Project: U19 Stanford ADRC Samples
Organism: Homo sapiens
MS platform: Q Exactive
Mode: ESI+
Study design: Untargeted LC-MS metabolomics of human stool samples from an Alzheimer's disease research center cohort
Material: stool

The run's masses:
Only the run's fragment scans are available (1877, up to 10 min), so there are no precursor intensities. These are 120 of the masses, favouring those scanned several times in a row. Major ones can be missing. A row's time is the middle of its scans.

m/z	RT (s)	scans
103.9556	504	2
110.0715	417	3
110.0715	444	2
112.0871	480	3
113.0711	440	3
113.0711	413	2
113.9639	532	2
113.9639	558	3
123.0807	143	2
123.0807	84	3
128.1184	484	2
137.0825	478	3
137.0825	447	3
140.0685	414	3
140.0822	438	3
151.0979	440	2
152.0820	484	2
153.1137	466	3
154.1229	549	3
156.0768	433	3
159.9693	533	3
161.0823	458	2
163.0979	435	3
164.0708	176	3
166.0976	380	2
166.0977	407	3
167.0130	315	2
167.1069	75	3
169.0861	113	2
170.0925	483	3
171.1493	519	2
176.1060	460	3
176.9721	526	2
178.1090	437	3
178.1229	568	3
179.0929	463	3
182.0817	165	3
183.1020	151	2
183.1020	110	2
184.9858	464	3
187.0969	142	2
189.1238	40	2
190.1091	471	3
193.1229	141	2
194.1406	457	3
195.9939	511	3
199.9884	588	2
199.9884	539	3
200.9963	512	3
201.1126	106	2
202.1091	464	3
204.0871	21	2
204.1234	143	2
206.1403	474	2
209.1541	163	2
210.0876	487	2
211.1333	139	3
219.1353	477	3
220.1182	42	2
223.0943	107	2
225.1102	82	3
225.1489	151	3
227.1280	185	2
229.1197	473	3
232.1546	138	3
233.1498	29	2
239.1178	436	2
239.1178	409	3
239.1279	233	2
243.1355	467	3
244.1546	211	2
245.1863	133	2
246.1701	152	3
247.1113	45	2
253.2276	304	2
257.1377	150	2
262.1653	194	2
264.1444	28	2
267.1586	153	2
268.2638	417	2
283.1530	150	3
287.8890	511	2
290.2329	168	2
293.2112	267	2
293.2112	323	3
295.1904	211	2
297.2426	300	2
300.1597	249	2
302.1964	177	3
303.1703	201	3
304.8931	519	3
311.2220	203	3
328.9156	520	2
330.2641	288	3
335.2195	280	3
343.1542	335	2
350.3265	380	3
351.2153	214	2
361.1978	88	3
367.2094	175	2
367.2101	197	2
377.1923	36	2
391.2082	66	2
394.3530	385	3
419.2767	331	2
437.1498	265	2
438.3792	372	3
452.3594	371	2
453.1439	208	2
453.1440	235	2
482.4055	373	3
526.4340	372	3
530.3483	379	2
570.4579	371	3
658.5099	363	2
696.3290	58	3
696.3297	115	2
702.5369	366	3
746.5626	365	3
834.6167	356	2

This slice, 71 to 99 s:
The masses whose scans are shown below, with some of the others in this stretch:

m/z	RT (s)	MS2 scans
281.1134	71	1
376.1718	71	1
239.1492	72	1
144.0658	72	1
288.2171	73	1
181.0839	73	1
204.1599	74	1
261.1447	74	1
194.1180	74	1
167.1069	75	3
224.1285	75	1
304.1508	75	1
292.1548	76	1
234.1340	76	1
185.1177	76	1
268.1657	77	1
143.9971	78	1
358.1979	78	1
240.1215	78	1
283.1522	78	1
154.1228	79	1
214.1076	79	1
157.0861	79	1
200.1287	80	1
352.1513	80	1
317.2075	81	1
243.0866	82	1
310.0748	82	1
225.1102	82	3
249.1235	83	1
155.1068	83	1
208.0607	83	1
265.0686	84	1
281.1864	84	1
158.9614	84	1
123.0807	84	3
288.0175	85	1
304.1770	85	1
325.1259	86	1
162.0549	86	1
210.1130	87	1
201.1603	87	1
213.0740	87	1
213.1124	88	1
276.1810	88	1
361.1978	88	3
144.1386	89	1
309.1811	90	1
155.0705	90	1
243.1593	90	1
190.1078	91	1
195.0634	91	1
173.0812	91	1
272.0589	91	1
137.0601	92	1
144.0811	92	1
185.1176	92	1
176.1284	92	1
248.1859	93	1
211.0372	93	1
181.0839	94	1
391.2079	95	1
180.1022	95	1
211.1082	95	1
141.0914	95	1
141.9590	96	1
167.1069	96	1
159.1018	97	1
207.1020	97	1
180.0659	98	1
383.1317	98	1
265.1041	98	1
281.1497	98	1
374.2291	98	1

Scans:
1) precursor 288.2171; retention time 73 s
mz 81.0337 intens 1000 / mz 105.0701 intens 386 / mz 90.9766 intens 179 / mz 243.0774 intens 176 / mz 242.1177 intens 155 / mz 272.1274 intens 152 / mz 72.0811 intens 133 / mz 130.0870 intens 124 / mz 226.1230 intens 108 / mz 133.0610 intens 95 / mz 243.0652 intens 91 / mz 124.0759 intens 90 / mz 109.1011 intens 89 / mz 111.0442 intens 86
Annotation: Composition C15H30NO4+; not identified further. (p = 0.91).
Assigned peaks: 72.0811 C4H10N+; 81.0337 C5H5O+; 105.0701 C8H9+; 109.1011 C8H13+; 111.0442 C6H7O2+; 124.0759 C7H10NO+; 130.0870 C6H12NO2+

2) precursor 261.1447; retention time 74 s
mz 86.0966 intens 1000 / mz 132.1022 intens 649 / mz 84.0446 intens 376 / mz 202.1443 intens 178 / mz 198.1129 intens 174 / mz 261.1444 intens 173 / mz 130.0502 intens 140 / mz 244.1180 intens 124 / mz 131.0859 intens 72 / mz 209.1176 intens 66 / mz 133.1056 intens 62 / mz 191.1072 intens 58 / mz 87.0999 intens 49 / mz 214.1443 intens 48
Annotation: C11H20N2O5, [M+H]+: gamma-Glutamylleucine or an isomer (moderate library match). C(C)(C)CC(NC(=O)CCC(N)C(=O)O)C(=O)O. (Organic acids and derivatives > Carboxylic acids and derivatives).
Assigned peaks: 84.0446 C4H6NO+; 86.0966 C5H12N+; 130.0502 C5H8NO3+; 132.1022 C6H14NO2+; 198.1129 C10H16NO3+ loss of CH5NO2; 244.1180 C11H18NO5+ loss of NH3; 261.1444 C11H21N2O5+ (precursor)

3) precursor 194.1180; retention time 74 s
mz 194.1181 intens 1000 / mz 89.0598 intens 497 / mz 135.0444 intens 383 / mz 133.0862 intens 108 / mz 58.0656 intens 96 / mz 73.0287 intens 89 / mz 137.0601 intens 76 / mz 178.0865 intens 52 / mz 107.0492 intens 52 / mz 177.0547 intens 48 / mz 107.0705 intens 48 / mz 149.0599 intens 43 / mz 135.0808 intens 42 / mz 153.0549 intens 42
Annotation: Composition C11H16NO2+; not identified further. (p = 0.93).
Possible structures for C11H16NO2 [M]+ (probability): (4-carboxyphenyl)methyl-trimethylazanium, C[N+](C)(C)Cc1ccc(C(=O)O)cc1, p=0.10; something else, p=0.90
Assigned peaks: 58.0656 C3H8N+; 73.0287 C3H5O2+; 107.0492 C7H7O+ loss of C4H9NO; 135.0444 C8H7O2+ loss of C3H9N; 135.0808 C9H11O+ loss of C2H5NO; 137.0601 C8H9O2+ loss of C3H7N; 149.0599 C9H9O2+ loss of C2H7N; 178.0865 C10H12NO2+ loss of CH4; 194.1181 C11H16NO2+ (precursor)

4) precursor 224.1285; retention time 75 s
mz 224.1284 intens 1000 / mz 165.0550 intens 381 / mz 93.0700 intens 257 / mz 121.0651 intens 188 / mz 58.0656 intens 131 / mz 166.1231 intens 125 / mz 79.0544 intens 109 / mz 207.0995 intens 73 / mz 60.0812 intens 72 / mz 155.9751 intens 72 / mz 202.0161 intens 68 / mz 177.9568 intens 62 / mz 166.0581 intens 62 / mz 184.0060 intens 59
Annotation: Composition C12H18NO3+; not identified further. (p = 1.00).
Assigned peaks: 58.0656 C3H8N+; 60.0812 C3H10N+; 79.0544 C6H7+; 93.0700 C7H9+; 121.0651 C8H9O+; 165.0550 C9H9O3+ loss of C3H9N; 166.1231 C10H16NO+ loss of C2H2O2; 224.1284 C12H18NO3+ (precursor)

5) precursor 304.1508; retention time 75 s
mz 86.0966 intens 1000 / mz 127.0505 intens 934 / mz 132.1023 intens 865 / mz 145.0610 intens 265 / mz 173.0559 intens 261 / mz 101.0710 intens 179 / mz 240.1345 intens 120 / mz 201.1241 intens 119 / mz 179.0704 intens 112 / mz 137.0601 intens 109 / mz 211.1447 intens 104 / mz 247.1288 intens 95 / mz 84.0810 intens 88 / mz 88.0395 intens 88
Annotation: C12H22N3O6+; most likely C12H21N3O6 as [M+H]+. No structure assigned. (p = 0.95).
Possible structures for C12H21N3O6 [M+H]+ (probability): Gly-Asp-Leu, CC(C)CC(NC(=O)C(CC(=O)O)NC(=O)CN)C(=O)O, p=0.11; Gly-Asp-Ile, CCC(C)C(NC(=O)C(CC(=O)O)NC(=O)CN)C(=O)O, p=0.11; something else, p=0.78
Assigned peaks: 84.0810 C5H10N+; 86.0966 C5H12N+; 88.0395 C3H6NO2+; 101.0710 C4H9N2O+; 127.0505 C5H7N2O2+; 132.1023 C6H14NO2+; 137.0601 C8H9O2+; 145.0610 C5H9N2O3+; 173.0559 C6H9N2O4+; 179.0704 C10H11O3+; 201.1241 C9H17N2O3+; 211.1447 C11H19N2O2+ loss of CH3NO4; 240.1345 C11H18N3O3+ loss of CH2O2 + H2O; 247.1288 C10H19N2O5+ loss of C2H3NO

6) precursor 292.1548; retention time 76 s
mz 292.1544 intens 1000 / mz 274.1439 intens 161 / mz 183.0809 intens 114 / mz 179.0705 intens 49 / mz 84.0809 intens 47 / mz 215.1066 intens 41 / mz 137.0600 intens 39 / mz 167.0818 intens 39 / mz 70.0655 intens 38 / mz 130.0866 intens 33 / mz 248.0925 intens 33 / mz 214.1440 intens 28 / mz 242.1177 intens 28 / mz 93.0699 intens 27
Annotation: C16H22NO4+; most likely C16H21NO4 as [M+H]+. No structure assigned. (p = 0.84).
Assigned peaks: 70.0655 C4H8N+; 84.0809 C5H10N+; 93.0699 C7H9+; 130.0866 C6H12NO2+; 137.0600 C8H9O2+; 179.0705 C10H11O3+; 183.0809 C13H11O+; 215.1066 C14H15O2+ loss of C2H7NO2; 242.1177 C15H16NO2+; 248.0925 C13H14NO4+ loss of C3H8; 274.1439 C16H20NO3+ loss of H2O; 292.1544 C16H22NO4+ (precursor)

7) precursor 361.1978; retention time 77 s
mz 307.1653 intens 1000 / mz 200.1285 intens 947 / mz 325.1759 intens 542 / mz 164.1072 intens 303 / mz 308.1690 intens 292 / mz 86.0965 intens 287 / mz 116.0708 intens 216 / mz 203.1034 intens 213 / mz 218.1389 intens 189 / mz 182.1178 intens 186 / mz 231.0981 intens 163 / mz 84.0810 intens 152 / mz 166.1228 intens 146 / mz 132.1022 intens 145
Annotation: C16H29N2O7+; most likely C16H28N2O7 as [M+H]+. No structure assigned. (p = 0.78).
Assigned peaks: 84.0810 C5H10N+; 86.0965 C5H12N+; 116.0708 C5H10NO2+; 132.1022 C6H14NO2+; 164.1072 C10H14NO+; 166.1228 C10H16NO+; 182.1178 C10H16NO2+; 200.1285 C10H18NO3+; 203.1034 C8H15N2O4+; 218.1389 C10H20NO4+; 231.0981 C9H15N2O5+; 307.1653 C16H23N2O4+ loss of 3 H2O; 325.1759 C16H25N2O5+ loss of 2 H2O

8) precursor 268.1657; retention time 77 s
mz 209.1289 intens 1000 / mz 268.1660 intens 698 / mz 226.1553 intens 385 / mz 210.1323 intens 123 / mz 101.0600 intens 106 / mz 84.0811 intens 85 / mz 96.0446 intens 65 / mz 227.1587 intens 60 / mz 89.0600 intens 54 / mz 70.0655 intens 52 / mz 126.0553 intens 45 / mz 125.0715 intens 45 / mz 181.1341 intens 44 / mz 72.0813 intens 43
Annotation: C13H22N3O3+; most likely C13H21N3O3 as [M+H]+. No structure assigned. (p = 0.89). Class: Carboxylic acids and derivatives.
Possible structures for C13H21N3O3 [M+H]+ (probability): CC(=O)NCCCCC1NC(=O)C2CCCN2C1=O (in silico), p=0.21; something else, p=0.79
Assigned peaks: 70.0655 C4H8N+; 72.0813 C4H10N+; 84.0811 C5H10N+; 96.0446 C5H6NO+; 101.0600 C5H9O2+; 125.0715 C6H9N2O+; 126.0553 C6H8NO2+; 181.1341 C10H17N2O+ loss of C3H5NO2; 209.1289 C11H17N2O2+ loss of C2H5NO; 226.1553 C11H20N3O2+ loss of C2H2O; 268.1660 C13H22N3O3+ (precursor)

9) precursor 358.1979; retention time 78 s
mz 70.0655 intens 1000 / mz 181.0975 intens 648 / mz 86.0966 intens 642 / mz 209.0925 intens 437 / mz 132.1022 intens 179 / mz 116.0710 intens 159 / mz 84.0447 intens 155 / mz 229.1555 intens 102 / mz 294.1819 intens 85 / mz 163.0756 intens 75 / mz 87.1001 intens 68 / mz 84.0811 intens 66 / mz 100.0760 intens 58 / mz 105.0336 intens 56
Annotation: C16H28N3O6+; most likely C16H27N3O6 as [M+H]+. No structure assigned. (p = 0.95). Class: Carboxylic acids and derivatives.
Possible structures for C16H27N3O6 [M+H]+ (probability): Pro-Glu-Ile, CCC(C)C(NC(=O)C(CCC(=O)O)NC(=O)C1CCCN1)C(=O)O, p=0.12; Glu-Ile-Pro, CCC(C)C(NC(=O)C(N)CCC(=O)O)C(=O)N1CCCC1C(=O)O, p=0.03; something else, p=0.85
Assigned peaks: 70.0655 C4H8N+; 84.0447 C4H6NO+; 84.0811 C5H10N+; 86.0966 C5H12N+; 100.0760 C5H10NO+; 105.0336 C7H5O+; 116.0710 C5H10NO2+; 132.1022 C6H14NO2+; 163.0756 C10H11O2+; 181.0975 C9H13N2O2+; 209.0925 C10H13N2O3+; 229.1555 C11H21N2O3+; 294.1819 C15H24N3O3+ loss of CH2O2 + H2O

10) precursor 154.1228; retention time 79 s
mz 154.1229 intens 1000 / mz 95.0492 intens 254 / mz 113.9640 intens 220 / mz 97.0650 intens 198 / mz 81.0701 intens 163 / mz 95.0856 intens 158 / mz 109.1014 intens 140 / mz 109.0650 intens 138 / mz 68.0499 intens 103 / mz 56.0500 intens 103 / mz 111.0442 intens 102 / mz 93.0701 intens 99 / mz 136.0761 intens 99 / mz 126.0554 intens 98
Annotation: Composition C9H16NO+; not identified further. (p = 0.90).
Possible structures for C9H17NO2 [M+H-H2O]+ (probability): gabapentin, NCC1(CC(=O)O)CCCCC1, p=0.28; something else, p=0.72
Assigned peaks: 56.0500 C3H6N+ loss of C6H10O; 68.0499 C4H6N+ loss of C5H10O; 81.0701 C6H9+ loss of C3H7NO; 93.0701 C7H9+ loss of C2H7NO; 95.0492 C6H7O+ loss of C3H9N; 95.0856 C7H11+ loss of C2H5NO; 97.0650 C6H9O+ loss of C3H7N; 109.0650 C7H9O+ loss of C2H7N; 109.1014 C8H13+ loss of CH3NO; 154.1229 C9H16NO+ (precursor)

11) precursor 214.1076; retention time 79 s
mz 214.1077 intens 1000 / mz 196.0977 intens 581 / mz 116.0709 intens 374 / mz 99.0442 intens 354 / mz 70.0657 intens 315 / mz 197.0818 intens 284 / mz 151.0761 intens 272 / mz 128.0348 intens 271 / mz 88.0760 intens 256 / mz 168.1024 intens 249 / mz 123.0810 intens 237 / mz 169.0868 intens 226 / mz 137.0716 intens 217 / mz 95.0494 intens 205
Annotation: Composition C10H16NO4+; not identified further. (p = 1.00).
Assigned peaks: 70.0657 C4H8N+; 88.0760 C4H10NO+; 95.0494 C6H7O+; 99.0442 C5H7O2+; 116.0709 C5H10NO2+ loss of C5H6O2; 123.0810 C8H11O+ loss of C2H5NO3; 128.0348 C5H6NO3+ loss of C5H10O; 151.0761 C9H11O2+ loss of CH5NO2; 168.1024 C9H14NO2+ loss of CH2O2; 169.0868 C9H13O3+ loss of CH3NO; 196.0977 C10H14NO3+ loss of H2O; 197.0818 C10H13O4+ loss of NH3; 214.1077 C10H16NO4+ (precursor)

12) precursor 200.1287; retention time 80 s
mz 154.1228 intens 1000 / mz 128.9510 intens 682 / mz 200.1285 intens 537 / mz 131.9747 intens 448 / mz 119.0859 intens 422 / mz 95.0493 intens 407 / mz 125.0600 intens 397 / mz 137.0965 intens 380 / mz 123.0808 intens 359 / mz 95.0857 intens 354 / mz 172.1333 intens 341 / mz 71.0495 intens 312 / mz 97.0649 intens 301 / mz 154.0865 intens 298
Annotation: Ion formula probably C10H18NO3+. (p = 0.83).
Assigned peaks: 71.0495 C4H7O+; 95.0493 C6H7O+; 95.0857 C7H11+; 97.0649 C6H9O+; 119.0859 C9H11+; 123.0808 C8H11O+ loss of C2H7NO2; 125.0600 C7H9O2+ loss of C3H9NO; 137.0965 C9H13O+ loss of CH5NO2; 154.0865 C8H12NO2+ loss of C2H6O; 154.1228 C9H16NO+ loss of CH2O2; 172.1333 C9H18NO2+ loss of CO; 200.1285 C10H18NO3+ (precursor)

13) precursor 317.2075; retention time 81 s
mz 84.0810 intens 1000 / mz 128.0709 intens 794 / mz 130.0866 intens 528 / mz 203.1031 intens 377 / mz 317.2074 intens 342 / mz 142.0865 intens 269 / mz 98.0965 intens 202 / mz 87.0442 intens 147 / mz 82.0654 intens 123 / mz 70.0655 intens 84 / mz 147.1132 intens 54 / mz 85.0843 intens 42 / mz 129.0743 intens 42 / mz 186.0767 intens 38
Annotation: C15H29N2O5+; most likely C15H28N2O5 as [M+H]+. No structure assigned. (p = 0.87). Class: Carboxylic acids and derivatives.
Assigned peaks: 70.0655 C4H8N+; 82.0654 C5H8N+; 84.0810 C5H10N+; 87.0442 C4H7O2+; 98.0965 C6H12N+; 128.0709 C6H10NO2+; 130.0866 C6H12NO2+; 142.0865 C7H12NO2+; 147.1132 C6H15N2O2+; 203.1031 C8H15N2O4+; 317.2074 C15H29N2O5+ (precursor)

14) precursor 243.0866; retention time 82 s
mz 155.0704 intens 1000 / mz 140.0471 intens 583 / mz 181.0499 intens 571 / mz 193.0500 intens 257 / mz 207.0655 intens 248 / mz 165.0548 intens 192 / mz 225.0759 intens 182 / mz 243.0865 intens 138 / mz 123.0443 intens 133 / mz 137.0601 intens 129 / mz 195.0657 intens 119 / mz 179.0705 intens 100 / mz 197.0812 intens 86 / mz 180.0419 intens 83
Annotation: C11H15O6+; most likely C11H14O6 as [M+H]+. No structure assigned. (p = 0.98). Class: Organooxygen compounds.
Possible structures for C11H14O6 [M+H]+ (probability): 2,3-dihydroxy-1-(4-hydroxy-3,5-dimethoxyphenyl)propan-1-one, COc1cc(C(=O)C(O)CO)cc(OC)c1O, p=0.48; methyl 2-hydroxy-2-(4-hydroxy-3,5-dimethoxyphenyl)acetate, COC(=O)C(O)c1cc(OC)c(O)c(OC)c1, p=0.04; something else, p=0.48
Assigned peaks: 123.0443 C7H7O2+; 137.0601 C8H9O2+; 140.0471 C7H8O3+•; 155.0704 C8H11O3+ loss of C3H4O3; 165.0548 C9H9O3+ loss of C2H6O3; 179.0705 C10H11O3+ loss of CH2O2 + H2O; 181.0499 C9H9O4+ loss of C2H6O2; 193.0500 C10H9O4+; 195.0657 C10H11O4+ loss of CH4O2; 197.0812 C10H13O4+ loss of CH2O2; 207.0655 C11H11O4+ loss of 2 H2O; 225.0759 C11H13O5+ loss of H2O; 243.0865 C11H15O6+ (precursor)

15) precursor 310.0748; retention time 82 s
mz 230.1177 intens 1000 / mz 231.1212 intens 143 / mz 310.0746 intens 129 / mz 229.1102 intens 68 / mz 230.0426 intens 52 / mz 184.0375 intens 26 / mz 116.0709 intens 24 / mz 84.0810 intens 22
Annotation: Losses from the precursor: SO3 to 230.1177. Tentative formulas, best first: C14H16NO5S+, score 0.81. The first would be C14H15NO5S as [M+H]+.

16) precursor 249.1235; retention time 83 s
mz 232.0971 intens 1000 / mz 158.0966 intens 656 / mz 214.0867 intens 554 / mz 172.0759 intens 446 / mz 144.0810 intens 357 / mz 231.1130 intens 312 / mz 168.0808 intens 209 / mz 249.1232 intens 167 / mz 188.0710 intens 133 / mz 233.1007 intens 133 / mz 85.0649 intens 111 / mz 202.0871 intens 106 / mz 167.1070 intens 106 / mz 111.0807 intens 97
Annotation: C13H17N2O3+; most likely C13H16N2O3 as [M+H]+. No structure assigned. (p = 0.78).
Possible structures for C13H16N2O3 [M+H]+ (probability): 2-amino-3-[2-(2-hydroxyethyl)-1H-indol-3-yl]propanoic acid, NC(Cc1c(CCO)[nH]c2ccccc12)C(=O)O, p=0.19; NC(CC12OCCC1Nc1ccccc12)C(=O)O, p=0.03; NC(CC12CCOC1Nc1ccccc12)C(=O)O, p=0.03; something else, p=0.75
Assigned peaks: 85.0649 C5H9O+; 111.0807 C7H11O+; 144.0810 C10H10N+; 158.0966 C11H12N+ loss of C2H5NO3; 167.1070 C10H15O2+ loss of C3H2N2O; 168.0808 C12H10N+; 172.0759 C11H10NO+ loss of C2H7NO2; 188.0710 C11H10NO2+ loss of C2H7NO; 202.0871 C12H12NO2+ loss of CH5NO; 214.0867 C13H12NO2+ loss of H2O + NH3; 231.1130 C13H15N2O2+ loss of H2O; 232.0971 C13H14NO3+ loss of NH3; 249.1232 C13H17N2O3+ (precursor)

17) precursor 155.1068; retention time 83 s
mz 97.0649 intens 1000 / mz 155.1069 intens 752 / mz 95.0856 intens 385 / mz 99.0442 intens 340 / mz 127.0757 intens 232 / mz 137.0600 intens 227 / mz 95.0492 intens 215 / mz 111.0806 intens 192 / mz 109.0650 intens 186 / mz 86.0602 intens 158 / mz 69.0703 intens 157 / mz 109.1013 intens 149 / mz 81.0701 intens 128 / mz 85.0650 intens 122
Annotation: Composition C9H15O2+; not identified further. (p = 1.00).
Assigned peaks: 69.0703 C5H9+ loss of C4H6O2; 81.0701 C6H9+ loss of C3H6O2; 85.0650 C5H9O+ loss of C4H6O; 95.0492 C6H7O+ loss of C3H8O; 95.0856 C7H11+ loss of C2H4O2; 97.0649 C6H9O+ loss of C3H6O; 99.0442 C5H7O2+ loss of C4H8; 109.0650 C7H9O+ loss of C2H6O; 109.1013 C8H13+ loss of CH2O2; 111.0806 C7H11O+ loss of C2H4O; 127.0757 C7H11O2+ loss of C2H4; 155.1069 C9H15O2+ (precursor)

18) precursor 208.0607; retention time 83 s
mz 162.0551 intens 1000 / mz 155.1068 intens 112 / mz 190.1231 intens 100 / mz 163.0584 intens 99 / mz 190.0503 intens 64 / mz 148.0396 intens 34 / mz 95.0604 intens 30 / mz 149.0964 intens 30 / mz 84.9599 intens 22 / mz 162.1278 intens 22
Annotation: C10H10NO4+; most likely C10H9NO4 as [M+H]+. No structure assigned. (p = 0.88).
Assigned peaks: 162.0551 C9H8NO2+ loss of CH2O2; 190.0503 C10H8NO3+ loss of H2O

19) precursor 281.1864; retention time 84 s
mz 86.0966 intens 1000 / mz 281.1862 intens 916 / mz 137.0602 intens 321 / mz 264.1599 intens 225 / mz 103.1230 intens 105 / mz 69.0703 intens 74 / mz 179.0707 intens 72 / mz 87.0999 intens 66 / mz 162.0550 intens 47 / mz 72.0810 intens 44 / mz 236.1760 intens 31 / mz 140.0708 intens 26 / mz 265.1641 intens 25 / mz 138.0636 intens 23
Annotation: C15H25N2O3+; most likely C15H24N2O3 as [M+H]+. No structure assigned. (p = 0.95). Class: Phenols.
Possible structures for C15H24N2O3 [M+H]+ (probability): COc1cc(CCC(=O)NCCCCCN)ccc1O (in silico), p=0.21; something else, p=0.79
Assigned peaks: 69.0703 C5H9+; 72.0810 C4H10N+; 86.0966 C5H12N+; 103.1230 C5H15N2+; 137.0602 C8H9O2+; 179.0707 C10H11O3+; 264.1599 C15H22NO3+ loss of NH3; 281.1862 C15H25N2O3+ (precursor)

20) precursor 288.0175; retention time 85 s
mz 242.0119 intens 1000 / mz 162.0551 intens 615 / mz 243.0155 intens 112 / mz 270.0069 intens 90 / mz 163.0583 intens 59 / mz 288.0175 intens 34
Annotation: C10H10NO7S+; most likely C10H9NO7S as [M+H]+. No structure assigned. (p = 0.96).
Possible structures for C10H9NO7S [M+H]+ (probability): O=C(O)CC1C(=O)Nc2ccc(OS(=O)(=O)O)cc21 (in silico), p=0.11; something else, p=0.89
Assigned peaks: 162.0551 C9H8NO2+; 242.0119 C9H8NO5S+ loss of CH2O2; 270.0069 C10H8NO6S+ loss of H2O; 288.0175 C10H10NO7S+ (precursor)

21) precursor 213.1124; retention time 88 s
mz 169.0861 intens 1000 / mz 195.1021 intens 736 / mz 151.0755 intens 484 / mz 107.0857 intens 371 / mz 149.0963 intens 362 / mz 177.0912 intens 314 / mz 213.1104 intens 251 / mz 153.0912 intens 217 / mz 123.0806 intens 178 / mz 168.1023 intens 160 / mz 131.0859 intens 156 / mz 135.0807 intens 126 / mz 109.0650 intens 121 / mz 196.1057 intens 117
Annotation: Composition C11H17O4+; not identified further. (p = 1.00).
Assigned peaks: 107.0857 C8H11+; 109.0650 C7H9O+; 123.0806 C8H11O+ loss of C3H6O3; 131.0859 C10H11+; 135.0807 C9H11O+ loss of C2H6O3; 149.0963 C10H13O+ loss of CH2O2 + H2O; 151.0755 C9H11O2+ loss of C2H6O2; 153.0912 C9H13O2+ loss of C2H4O2; 169.0861 C9H13O3+ loss of C2H4O; 177.0912 C11H13O2+ loss of 2 H2O; 195.1021 C11H15O3+ loss of H2O; 213.1104 C11H17O4+ (precursor)

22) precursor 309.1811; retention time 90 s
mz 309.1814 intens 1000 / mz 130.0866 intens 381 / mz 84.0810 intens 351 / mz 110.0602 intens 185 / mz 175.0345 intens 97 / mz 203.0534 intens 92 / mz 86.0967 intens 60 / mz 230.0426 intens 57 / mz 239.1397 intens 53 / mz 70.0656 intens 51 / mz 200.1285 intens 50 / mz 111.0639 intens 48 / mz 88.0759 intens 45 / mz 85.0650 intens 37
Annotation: Composition C16H25N2O4+; not identified further. This ion alone may not settle the call. (p = 0.93).
Assigned peaks: 70.0656 C4H8N+; 84.0810 C5H10N+; 85.0650 C5H9O+; 86.0967 C5H12N+; 88.0759 C4H10NO+; 110.0602 C6H8NO+; 130.0866 C6H12NO2+; 200.1285 C10H18NO3+; 239.1397 C12H19N2O3+ loss of C4H6O; 309.1814 C16H25N2O4+ (precursor)

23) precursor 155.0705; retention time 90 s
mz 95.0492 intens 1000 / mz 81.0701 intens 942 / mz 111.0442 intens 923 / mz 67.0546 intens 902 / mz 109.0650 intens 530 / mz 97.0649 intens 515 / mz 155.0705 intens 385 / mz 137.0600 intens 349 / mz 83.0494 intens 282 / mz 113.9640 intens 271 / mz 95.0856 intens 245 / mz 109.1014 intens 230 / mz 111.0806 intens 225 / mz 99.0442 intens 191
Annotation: Composition C8H11O3+; not identified further. (p = 1.00).
Assigned peaks: 67.0546 C5H7+ loss of C3H4O3; 81.0701 C6H9+ loss of C2H2O3; 83.0494 C5H7O+ loss of C3H4O2; 95.0492 C6H7O+ loss of C2H4O2; 97.0649 C6H9O+ loss of C2H2O2; 99.0442 C5H7O2+ loss of C3H4O; 109.0650 C7H9O+ loss of CH2O2; 111.0442 C6H7O2+ loss of C2H4O; 111.0806 C7H11O+ loss of CO2; 137.0600 C8H9O2+ loss of H2O; 155.0705 C8H11O3+ (precursor)

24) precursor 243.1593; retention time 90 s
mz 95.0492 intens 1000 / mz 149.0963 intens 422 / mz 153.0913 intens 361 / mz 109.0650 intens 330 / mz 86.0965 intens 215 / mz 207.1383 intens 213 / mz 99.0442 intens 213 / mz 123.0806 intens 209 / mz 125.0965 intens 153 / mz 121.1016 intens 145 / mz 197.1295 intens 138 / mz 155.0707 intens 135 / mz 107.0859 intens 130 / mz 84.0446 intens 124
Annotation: Ion C13H23O4+; neutral C13H22O4, RDBE 3; structure open.
Assigned peaks: 95.0492 C6H7O+; 99.0442 C5H7O2+; 107.0859 C8H11+; 109.0650 C7H9O+; 121.1016 C9H13+; 123.0806 C8H11O+; 125.0965 C8H13O+; 149.0963 C10H13O+; 153.0913 C9H13O2+ loss of C4H10O2; 155.0707 C8H11O3+ loss of C5H12O; 207.1383 C13H19O2+ loss of 2 H2O

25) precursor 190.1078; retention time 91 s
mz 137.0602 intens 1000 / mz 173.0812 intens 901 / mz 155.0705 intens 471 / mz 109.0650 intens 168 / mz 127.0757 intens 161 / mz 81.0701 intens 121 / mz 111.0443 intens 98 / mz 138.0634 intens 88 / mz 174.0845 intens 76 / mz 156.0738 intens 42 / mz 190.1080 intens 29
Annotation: Composition C8H16NO4+; not identified further. (p = 1.00).
Assigned peaks: 81.0701 C6H9+; 109.0650 C7H9O+; 111.0443 C6H7O2+; 127.0757 C7H11O2+ loss of CH5NO2; 137.0602 C8H9O2+ loss of 2 H2O + NH3; 155.0705 C8H11O3+ loss of H2O + NH3; 173.0812 C8H13O4+ loss of NH3; 190.1080 C8H16NO4+ (precursor)

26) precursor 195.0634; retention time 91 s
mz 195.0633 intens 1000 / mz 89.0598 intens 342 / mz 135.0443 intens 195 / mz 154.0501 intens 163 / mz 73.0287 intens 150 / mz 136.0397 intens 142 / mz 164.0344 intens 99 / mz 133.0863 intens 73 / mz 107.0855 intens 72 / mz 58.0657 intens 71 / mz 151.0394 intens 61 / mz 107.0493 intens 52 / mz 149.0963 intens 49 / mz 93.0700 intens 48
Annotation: Composition C8H12NaO4+; not identified further. This ion alone may not settle the call. (p = 0.97).
Assigned peaks: 73.0287 C3H5O2+; 89.0598 C4H9O2+; 93.0700 C7H9+; 107.0493 C7H7O+; 135.0443 C8H7O2+; 195.0633 C8H12NaO4+ (precursor)

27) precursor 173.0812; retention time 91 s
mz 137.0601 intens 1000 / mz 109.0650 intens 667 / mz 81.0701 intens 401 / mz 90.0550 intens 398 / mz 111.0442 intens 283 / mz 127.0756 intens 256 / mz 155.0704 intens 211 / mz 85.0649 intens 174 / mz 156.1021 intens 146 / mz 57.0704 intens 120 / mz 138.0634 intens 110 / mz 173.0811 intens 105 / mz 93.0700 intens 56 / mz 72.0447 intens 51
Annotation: Composition C8H13O4+; not identified further. (p = 1.00).
Assigned peaks: 57.0704 C4H9+; 81.0701 C6H9+ loss of C2H4O4; 85.0649 C5H9O+ loss of C3H4O3; 93.0700 C7H9+ loss of CH4O4; 109.0650 C7H9O+ loss of CH2O2 + H2O; 111.0442 C6H7O2+ loss of C2H6O2; 127.0756 C7H11O2+ loss of CH2O2; 137.0601 C8H9O2+ loss of 2 H2O; 155.0704 C8H11O3+ loss of H2O; 173.0811 C8H13O4+ (precursor)

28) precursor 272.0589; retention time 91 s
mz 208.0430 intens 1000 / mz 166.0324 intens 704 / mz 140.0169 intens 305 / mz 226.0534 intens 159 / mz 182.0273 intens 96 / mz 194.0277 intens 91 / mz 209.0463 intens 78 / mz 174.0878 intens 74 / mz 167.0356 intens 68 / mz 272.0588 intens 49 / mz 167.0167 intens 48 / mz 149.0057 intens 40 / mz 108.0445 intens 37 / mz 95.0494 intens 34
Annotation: C11H14NO5S+; most likely C11H13NO5S as [M+H]+. No structure assigned. (p = 0.98).
Possible structures for C11H13NO5S [M+H]+ (probability): CC(=O)Nc1ccc(O)c(SCC(O)C(=O)O)c1 (in silico), p=0.22; something else, p=0.78
Assigned peaks: 140.0169 C6H6NOS+; 149.0057 C8H5OS+; 166.0324 C8H8NOS+; 167.0167 C8H7O2S+; 182.0273 C8H8NO2S+ loss of C3H6O3; 194.0277 C9H8NO2S+ loss of C2H6O3; 208.0430 C10H10NO2S+ loss of CH2O2 + H2O; 226.0534 C10H12NO3S+ loss of CH2O2; 272.0588 C11H14NO5S+ (precursor)

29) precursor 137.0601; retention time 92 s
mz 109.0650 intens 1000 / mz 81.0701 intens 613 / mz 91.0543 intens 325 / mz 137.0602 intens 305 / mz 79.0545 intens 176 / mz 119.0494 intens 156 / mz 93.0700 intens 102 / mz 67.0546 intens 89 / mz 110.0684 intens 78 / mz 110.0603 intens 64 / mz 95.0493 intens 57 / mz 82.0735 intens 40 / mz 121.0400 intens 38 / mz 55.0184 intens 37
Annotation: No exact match. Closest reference: 4-Methylcatechol, Cc1ccc(O)c(O)c1 ([M+H]+ 125.0597), shifted by +12.0000 (+C). (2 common, 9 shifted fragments) That gives C8H8O2 ([M+H]+). The link is tentative.
Assigned peaks: 55.0184 C3H3O+ loss of C5H6O; 67.0546 C5H7+ loss of C3H2O2; 79.0545 C6H7+ loss of C2H2O2; 81.0701 C6H9+ loss of C2O2; 91.0543 C7H7+ loss of CH2O2; 93.0700 C7H9+ loss of CO2; 95.0493 C6H7O+ loss of C2H2O; 109.0650 C7H9O+ loss of CO; 119.0494 C8H7O+ loss of H2O; 137.0602 C8H9O2+ (precursor)

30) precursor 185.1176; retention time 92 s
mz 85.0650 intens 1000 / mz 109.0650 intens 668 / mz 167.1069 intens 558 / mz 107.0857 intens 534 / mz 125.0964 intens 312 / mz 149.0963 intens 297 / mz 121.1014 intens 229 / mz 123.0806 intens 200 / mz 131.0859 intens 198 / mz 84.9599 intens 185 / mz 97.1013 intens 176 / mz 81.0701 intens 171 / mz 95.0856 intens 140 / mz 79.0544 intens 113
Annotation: Composition C10H17O3+; not identified further. (p = 0.99).
Assigned peaks: 79.0544 C6H7+; 81.0701 C6H9+; 85.0650 C5H9O+; 95.0856 C7H11+ loss of C3H6O3; 97.1013 C7H13+ loss of C3H4O3; 107.0857 C8H11+ loss of C2H6O3; 109.0650 C7H9O+ loss of C3H8O2; 121.1014 C9H13+ loss of CH2O2 + H2O; 123.0806 C8H11O+ loss of C2H6O2; 125.0964 C8H13O+ loss of C2H4O2; 131.0859 C10H11+ loss of 3 H2O; 149.0963 C10H13O+ loss of 2 H2O; 167.1069 C10H15O2+ loss of H2O

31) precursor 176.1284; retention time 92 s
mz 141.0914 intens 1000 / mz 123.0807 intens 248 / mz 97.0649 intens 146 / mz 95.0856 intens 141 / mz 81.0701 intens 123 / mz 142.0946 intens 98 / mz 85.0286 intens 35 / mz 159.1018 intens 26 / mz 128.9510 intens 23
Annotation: C8H18NO3+; most likely C8H14O3 as [M+NH4]+. No structure assigned. (p = 0.92).
Assigned peaks: 81.0701 C6H9+; 95.0856 C7H11+; 97.0649 C6H9O+; 123.0807 C8H11O+ loss of 2 H2O + NH3; 141.0914 C8H13O2+ loss of H2O + NH3

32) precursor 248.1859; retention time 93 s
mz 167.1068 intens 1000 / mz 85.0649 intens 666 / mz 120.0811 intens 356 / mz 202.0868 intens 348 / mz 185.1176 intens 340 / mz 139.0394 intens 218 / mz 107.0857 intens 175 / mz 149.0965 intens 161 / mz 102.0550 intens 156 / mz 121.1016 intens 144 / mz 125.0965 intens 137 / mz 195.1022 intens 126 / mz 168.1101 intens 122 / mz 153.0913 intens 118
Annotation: Composition C12H26NO4+; not identified further. (p = 0.99).
Assigned peaks: 85.0649 C5H9O+; 107.0857 C8H11+; 121.1016 C9H13+; 125.0965 C8H13O+; 149.0965 C10H13O+; 153.0913 C9H13O2+; 167.1068 C10H15O2+; 185.1176 C10H17O3+

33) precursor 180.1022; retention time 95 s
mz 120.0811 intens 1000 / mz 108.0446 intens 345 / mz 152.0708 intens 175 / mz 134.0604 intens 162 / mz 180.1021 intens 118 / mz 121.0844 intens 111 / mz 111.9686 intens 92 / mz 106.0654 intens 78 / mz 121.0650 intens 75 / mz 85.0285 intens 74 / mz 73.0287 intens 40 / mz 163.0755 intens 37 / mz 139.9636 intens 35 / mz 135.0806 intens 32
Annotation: C10H13NO2, seen as [M+H]+; assigned to Methyl l-phenylalaninate, COC(=O)C(N)Cc1ccccc1. (p = 0.90). Class: Carboxylic acids and derivatives.
Possible structures for C10H13NO2 [M+H]+ (probability): Methyl l-phenylalaninate, COC(=O)C(N)Cc1ccccc1, p=0.90; something else, p=0.10
Assigned peaks: 85.0285 C4H5O2+ loss of C6H9N; 106.0654 C7H8N+ loss of C3H6O2; 108.0446 C6H6NO+ loss of C4H8O; 120.0811 C8H10N+ phenylalanine immonium; 121.0650 C8H9O+ loss of C2H5NO; 134.0604 C8H8NO+ loss of C2H6O; 152.0708 C8H10NO2+ loss of C2H4; 180.1021 C10H14NO2+ (precursor)

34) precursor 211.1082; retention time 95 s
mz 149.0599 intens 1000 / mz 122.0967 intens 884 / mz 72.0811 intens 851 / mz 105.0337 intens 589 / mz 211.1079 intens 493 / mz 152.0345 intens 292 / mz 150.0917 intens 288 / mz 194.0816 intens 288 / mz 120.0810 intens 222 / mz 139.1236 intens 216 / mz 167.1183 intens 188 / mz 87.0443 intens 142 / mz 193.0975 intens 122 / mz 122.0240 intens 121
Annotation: Composition C10H15N2O3+; not identified further. (p = 1.00).
Assigned peaks: 72.0811 C4H10N+; 87.0443 C4H7O2+; 105.0337 C7H5O+; 120.0810 C8H10N+ loss of C2H5NO3; 122.0240 C6H4NO2+ loss of C4H11NO; 122.0967 C8H12N+ loss of C2H3NO3; 139.1236 C8H15N2+ loss of C2O3; 149.0599 C9H9O2+ loss of CH6N2O; 150.0917 C9H12NO+ loss of CH3NO2; 152.0345 C7H6NO3+ loss of C3H9N; 167.1183 C9H15N2O+ loss of CO2; 193.0975 C10H13N2O2+ loss of H2O; 194.0816 C10H12NO3+ loss of NH3; 211.1079 C10H15N2O3+ (precursor)

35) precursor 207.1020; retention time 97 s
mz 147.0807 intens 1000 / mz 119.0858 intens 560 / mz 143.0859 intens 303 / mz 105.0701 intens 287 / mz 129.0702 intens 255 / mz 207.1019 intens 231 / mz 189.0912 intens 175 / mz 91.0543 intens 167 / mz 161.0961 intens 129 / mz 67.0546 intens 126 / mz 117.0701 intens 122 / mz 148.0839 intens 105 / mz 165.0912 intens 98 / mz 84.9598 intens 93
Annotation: Composition C12H15O3+; not identified further. (p = 1.00).
Assigned peaks: 67.0546 C5H7+; 91.0543 C7H7+; 105.0701 C8H9+; 117.0701 C9H9+ loss of C3H6O3; 119.0858 C9H11+ loss of C3H4O3; 129.0702 C10H9+ loss of C2H6O3; 143.0859 C11H11+ loss of CH2O2 + H2O; 147.0807 C10H11O+ loss of C2H4O2; 161.0961 C11H13O+ loss of CH2O2; 165.0912 C10H13O2+ loss of C2H2O; 189.0912 C12H13O2+ loss of H2O; 207.1019 C12H15O3+ (precursor)

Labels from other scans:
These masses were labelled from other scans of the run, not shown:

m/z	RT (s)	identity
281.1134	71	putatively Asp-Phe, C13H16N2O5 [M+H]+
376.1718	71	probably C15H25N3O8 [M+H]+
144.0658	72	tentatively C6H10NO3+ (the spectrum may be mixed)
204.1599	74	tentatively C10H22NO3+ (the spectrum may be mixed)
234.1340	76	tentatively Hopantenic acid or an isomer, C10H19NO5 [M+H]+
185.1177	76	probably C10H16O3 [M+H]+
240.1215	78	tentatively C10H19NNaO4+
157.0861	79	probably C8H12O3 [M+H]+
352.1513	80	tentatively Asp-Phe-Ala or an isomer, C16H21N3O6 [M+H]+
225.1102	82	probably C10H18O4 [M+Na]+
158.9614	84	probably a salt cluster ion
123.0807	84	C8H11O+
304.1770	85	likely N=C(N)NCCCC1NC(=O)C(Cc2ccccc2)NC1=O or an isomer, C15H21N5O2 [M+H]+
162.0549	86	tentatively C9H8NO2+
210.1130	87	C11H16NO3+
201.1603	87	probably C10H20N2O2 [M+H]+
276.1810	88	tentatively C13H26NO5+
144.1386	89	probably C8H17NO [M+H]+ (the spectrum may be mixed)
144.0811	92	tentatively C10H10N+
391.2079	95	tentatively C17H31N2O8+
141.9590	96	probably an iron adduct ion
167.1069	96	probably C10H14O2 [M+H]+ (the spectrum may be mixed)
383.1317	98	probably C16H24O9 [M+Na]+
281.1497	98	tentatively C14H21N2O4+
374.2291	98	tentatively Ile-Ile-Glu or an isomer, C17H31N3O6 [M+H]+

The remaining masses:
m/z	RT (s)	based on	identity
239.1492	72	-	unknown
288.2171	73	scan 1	C15H30NO4+
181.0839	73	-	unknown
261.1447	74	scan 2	tentatively gamma-Glutamylleucine or an isomer, C11H20N2O5 [M+H]+
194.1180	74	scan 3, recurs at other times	C11H16NO2+ (perhaps background, or a peak's tail)
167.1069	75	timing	probably [M+H-H2O]+ of the molecule that gives 185.1177 (C10H16O3)
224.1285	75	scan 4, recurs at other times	C12H18NO3+ (perhaps background, or a peak's tail)
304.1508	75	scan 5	probably C12H21N3O6 [M+H]+
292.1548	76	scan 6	probably C16H21NO4 [M+H]+
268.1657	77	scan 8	probably C13H21N3O3 [M+H]+
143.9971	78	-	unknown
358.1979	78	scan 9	probably C16H27N3O6 [M+H]+
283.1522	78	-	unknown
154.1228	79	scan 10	C9H16NO+
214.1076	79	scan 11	C10H16NO4+
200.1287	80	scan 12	tentatively C10H18NO3+
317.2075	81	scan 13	probably C15H28N2O5 [M+H]+
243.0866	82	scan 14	probably C11H14O6 [M+H]+
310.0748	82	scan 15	unknown
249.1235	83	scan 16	probably C13H16N2O3 [M+H]+
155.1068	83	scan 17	C9H15O2+
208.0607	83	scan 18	probably C10H9NO4 [M+H]+
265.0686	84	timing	probably [M+Na]+ of the molecule that gives 243.0866 (C11H14O6)
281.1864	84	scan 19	probably C15H24N2O3 [M+H]+
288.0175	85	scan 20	probably C10H9NO7S [M+H]+
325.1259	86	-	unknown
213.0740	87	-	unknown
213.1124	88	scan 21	C11H17O4+
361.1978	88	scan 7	probably C16H28N2O7 [M+H]+
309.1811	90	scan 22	probably C16H25N2O4+
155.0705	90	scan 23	C8H11O3+
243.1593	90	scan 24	C13H23O4+
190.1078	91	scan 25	C8H16NO4+
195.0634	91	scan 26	probably C8H12NaO4+
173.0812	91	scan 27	C8H13O4+
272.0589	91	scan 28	probably C11H13NO5S [M+H]+
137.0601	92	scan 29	probably C8H8O2 [M+H]+
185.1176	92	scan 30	C10H17O3+
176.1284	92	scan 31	probably C8H14O3 [M+NH4]+
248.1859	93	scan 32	C12H26NO4+
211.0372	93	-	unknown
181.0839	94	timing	probably [M+Na]+ of the molecule that gives 176.1284 (C8H14O3)
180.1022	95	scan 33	Methyl l-phenylalaninate, C10H13NO2 [M+H]+
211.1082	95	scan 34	C10H15N2O3+
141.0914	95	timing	probably [M+H-H2O]+ of the molecule that gives 176.1284 (C8H14O3)
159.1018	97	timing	probably [M+H]+ of the molecule that gives 176.1284 (C8H14O3)
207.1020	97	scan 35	C12H15O3+
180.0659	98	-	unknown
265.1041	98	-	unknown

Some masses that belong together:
- At 76 s, 2 masses probably come from one molecule, C10H16O3: 185.1177 [M+H]+ and 167.1069 [M+H-H2O]+.
- At 82 s, 2 masses probably come from one molecule, C11H14O6: 243.0866 [M+H]+ and 265.0686 [M+Na]+.
- At 92 s, 4 masses probably come from one molecule, C8H14O3: 176.1284 [M+NH4]+, 159.1018 [M+H]+, 181.0839 [M+Na]+ and 141.0914 [M+H-H2O]+.